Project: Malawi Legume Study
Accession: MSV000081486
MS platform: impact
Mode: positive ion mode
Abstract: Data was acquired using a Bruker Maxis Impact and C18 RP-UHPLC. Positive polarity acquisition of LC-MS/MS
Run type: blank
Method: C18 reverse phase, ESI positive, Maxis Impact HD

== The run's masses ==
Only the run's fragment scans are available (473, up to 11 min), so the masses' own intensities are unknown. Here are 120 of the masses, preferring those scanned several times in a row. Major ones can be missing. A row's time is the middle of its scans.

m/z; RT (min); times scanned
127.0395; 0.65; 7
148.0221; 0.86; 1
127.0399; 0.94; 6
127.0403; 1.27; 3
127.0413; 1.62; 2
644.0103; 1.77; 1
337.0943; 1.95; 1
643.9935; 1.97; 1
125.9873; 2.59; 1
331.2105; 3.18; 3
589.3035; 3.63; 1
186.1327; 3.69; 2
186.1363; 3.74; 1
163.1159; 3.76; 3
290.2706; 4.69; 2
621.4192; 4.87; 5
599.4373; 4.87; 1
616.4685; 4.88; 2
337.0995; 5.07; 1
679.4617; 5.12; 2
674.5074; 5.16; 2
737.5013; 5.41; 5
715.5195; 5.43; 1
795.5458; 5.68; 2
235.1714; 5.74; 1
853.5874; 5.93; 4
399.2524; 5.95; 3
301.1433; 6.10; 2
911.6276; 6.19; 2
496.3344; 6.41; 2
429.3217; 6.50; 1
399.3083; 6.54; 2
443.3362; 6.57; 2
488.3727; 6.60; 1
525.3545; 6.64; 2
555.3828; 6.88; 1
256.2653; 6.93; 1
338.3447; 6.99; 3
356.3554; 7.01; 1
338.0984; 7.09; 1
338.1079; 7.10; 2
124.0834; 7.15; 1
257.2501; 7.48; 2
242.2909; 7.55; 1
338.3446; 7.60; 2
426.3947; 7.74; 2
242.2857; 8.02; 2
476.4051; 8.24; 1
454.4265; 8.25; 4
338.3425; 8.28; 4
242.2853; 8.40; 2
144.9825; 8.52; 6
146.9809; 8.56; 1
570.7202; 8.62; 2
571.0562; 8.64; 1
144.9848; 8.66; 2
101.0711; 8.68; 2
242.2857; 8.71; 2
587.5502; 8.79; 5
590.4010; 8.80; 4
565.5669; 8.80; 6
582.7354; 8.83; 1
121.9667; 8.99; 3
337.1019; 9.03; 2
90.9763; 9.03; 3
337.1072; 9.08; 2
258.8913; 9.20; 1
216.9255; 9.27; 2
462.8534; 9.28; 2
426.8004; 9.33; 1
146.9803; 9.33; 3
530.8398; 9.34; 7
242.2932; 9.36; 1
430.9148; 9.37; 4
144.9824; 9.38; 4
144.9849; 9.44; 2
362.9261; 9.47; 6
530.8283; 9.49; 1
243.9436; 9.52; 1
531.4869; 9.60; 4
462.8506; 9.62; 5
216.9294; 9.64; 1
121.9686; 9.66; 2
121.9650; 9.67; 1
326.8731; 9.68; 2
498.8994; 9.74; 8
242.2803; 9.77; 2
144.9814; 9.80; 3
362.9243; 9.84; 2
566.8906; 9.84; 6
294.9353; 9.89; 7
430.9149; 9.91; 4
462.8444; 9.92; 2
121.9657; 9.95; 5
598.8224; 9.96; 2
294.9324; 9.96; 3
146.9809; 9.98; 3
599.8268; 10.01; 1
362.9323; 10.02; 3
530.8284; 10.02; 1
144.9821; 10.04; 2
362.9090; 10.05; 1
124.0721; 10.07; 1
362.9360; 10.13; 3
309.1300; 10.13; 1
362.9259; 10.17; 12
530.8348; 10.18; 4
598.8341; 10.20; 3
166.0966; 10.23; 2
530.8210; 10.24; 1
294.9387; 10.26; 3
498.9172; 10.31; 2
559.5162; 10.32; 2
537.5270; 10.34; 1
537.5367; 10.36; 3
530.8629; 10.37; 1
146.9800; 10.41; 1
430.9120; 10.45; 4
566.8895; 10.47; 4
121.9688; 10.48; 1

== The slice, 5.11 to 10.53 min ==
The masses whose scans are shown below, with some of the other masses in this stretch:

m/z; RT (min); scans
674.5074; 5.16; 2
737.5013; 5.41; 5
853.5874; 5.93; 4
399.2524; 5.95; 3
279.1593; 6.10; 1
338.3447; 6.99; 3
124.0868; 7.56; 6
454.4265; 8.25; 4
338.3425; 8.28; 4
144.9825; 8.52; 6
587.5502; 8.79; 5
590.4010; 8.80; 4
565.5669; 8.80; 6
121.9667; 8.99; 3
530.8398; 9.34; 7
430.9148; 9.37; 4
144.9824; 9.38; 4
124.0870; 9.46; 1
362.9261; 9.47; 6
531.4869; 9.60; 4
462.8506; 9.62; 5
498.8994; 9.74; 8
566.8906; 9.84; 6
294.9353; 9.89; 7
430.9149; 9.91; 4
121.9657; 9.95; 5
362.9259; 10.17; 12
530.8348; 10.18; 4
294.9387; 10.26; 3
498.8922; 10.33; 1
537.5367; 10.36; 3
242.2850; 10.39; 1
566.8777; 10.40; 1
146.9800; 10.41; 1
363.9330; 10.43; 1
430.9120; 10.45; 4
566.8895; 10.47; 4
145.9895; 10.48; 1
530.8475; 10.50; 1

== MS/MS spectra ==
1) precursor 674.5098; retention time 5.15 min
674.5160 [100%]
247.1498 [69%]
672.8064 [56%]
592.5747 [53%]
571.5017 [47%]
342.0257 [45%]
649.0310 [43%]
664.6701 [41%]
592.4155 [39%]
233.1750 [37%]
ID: Level 4: C37H73NO7P+.
Peak formulas, by exact mass:
- 233.1750 C12H25O4+
- 247.1498 C19H19+
- 674.5160 C37H73NO7P+ precursor

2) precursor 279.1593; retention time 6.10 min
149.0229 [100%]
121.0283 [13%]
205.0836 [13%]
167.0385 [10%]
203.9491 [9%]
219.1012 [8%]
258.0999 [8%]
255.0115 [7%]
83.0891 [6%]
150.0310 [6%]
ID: C16H23O4+; most likely C16H22O4 as [M+H]+. No structure assigned. Likely class: Benzene and substituted derivatives.
Possible structures for C16H22O4 [M+H]+ (probability):
- Diisobutyl phthalate, CC(C)COC(=O)c1ccccc1C(=O)OCC(C)C 13%
- Dibutyl phthalate, CCCCOC(=O)c1ccccc1C(=O)OCCCC 4%
- Octyl hydrogen phthalate, CCCCCCCCOC(=O)c1ccccc1C(=O)O 4%
- other 79%
Peak formulas, by exact mass:
- 121.0283 C7H5O2+
- 149.0229 C8H5O3+
- 219.1012 C13H15O3+ (loss of C3H8O)

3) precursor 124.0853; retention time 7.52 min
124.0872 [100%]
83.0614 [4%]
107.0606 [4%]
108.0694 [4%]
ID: Composition C6H10N3+; not identified further.
Peak formulas, by exact mass:
- 83.0614 C4H7N2+ (loss of C2H3N)
- 107.0606 C6H7N2+ (loss of NH3)
- 124.0872 C6H10N3+ precursor

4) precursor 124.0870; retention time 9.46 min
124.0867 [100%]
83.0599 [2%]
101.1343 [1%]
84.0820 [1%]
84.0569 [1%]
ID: Composition C6H10N3+; not identified further.
Peak formulas, by exact mass:
- 83.0599 C4H7N2+ (loss of C2H3N)
- 84.0569 C3H6N3+ (loss of C3H4)
- 84.0820 C5H10N+ (loss of CN2)
- 124.0867 C6H10N3+ precursor

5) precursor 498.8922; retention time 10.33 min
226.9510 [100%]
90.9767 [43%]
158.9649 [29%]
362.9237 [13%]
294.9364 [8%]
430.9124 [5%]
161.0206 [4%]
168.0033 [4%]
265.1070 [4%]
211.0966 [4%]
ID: Likely inorganic or metal-containing ion.

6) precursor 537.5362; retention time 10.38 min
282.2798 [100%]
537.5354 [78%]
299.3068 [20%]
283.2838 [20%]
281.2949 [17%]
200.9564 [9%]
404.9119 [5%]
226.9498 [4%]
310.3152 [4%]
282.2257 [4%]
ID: Tentatively N-[2-(hexadecanoylamino)ethyl]hexadecanamide, CCCCCCCCCCCCCCCC(=O)NCCNC(=O)CCCCCCCCCCCCCCC or a related isomer (C34H68N2O2, [M+H]+). Likely class: Fatty Acyls.
Peak formulas, by exact mass:
- 281.2949 C18H37N2+
- 282.2798 C18H36NO+
- 299.3068 C18H39N2O+
- 537.5354 C34H69N2O2+ precursor

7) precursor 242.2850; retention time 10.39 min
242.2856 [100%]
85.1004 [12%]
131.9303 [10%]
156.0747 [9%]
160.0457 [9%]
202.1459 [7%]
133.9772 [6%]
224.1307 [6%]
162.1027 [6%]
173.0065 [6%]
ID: Composition C16H36N+; not identified further.

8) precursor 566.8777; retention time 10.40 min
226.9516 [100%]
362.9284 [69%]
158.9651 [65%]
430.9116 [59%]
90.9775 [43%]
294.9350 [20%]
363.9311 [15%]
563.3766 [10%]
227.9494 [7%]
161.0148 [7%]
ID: Likely inorganic or metal-containing ion.

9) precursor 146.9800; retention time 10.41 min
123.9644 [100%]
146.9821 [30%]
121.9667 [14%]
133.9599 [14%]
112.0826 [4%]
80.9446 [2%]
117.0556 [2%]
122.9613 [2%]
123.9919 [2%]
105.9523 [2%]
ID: Likely inorganic or metal-containing ion.

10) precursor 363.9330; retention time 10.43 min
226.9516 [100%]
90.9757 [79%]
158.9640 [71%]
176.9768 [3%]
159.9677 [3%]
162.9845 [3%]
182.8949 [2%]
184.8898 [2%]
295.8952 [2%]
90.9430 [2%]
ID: Likely inorganic or metal-containing ion.

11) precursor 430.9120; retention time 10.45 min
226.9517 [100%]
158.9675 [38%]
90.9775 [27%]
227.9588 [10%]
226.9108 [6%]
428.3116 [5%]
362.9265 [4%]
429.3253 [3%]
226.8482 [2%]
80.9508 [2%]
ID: Likely salt cluster ion.

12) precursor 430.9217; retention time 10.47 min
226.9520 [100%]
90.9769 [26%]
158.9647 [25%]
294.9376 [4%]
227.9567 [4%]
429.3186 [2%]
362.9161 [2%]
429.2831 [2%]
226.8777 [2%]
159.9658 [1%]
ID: Likely inorganic or metal-containing ion.

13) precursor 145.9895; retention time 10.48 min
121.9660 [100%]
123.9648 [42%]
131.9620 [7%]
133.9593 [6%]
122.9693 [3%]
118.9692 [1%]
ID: Likely inorganic or metal-containing ion.

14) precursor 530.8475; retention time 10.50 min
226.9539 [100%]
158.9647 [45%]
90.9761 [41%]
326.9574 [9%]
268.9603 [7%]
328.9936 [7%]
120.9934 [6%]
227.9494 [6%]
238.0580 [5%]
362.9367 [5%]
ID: Likely inorganic or metal-containing ion.

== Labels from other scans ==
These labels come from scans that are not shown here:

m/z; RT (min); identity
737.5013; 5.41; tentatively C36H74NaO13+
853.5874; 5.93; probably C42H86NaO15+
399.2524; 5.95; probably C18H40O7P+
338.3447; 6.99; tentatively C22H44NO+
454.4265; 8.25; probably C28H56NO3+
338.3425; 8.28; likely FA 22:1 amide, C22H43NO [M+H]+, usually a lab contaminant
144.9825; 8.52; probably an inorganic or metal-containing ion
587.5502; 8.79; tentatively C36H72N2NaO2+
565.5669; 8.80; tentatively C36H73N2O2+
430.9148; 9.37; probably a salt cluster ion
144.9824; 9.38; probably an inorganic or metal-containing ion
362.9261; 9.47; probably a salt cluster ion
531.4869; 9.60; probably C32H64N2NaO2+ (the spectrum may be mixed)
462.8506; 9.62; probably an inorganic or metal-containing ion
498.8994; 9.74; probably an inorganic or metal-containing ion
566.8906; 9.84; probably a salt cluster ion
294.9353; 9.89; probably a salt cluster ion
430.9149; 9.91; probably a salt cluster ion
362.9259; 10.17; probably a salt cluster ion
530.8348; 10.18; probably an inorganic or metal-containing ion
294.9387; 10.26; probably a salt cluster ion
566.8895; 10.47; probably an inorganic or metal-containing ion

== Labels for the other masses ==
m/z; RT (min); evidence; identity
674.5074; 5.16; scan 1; C37H73NO7P+
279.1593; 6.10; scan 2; probably C16H22O4 [M+H]+
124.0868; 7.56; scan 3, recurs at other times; C6H10N3+ (perhaps background, or a peak's tail)
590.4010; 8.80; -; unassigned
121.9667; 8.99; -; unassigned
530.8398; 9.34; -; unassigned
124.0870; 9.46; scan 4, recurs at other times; C6H10N3+ (perhaps background, or a peak's tail)
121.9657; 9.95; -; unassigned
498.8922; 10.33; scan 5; probably an inorganic or metal-containing ion
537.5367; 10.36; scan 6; tentatively N-[2-(hexadecanoylamino)ethyl]hexadecanamide or an isomer, C34H68N2O2 [M+H]+, usually a lab contaminant
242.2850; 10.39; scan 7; probably C16H36N+
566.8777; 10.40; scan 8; probably an inorganic or metal-containing ion
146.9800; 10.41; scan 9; probably an inorganic or metal-containing ion
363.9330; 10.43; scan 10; probably an inorganic or metal-containing ion
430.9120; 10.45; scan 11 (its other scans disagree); probably a salt cluster ion
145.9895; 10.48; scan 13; probably an inorganic or metal-containing ion
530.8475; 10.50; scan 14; probably an inorganic or metal-containing ion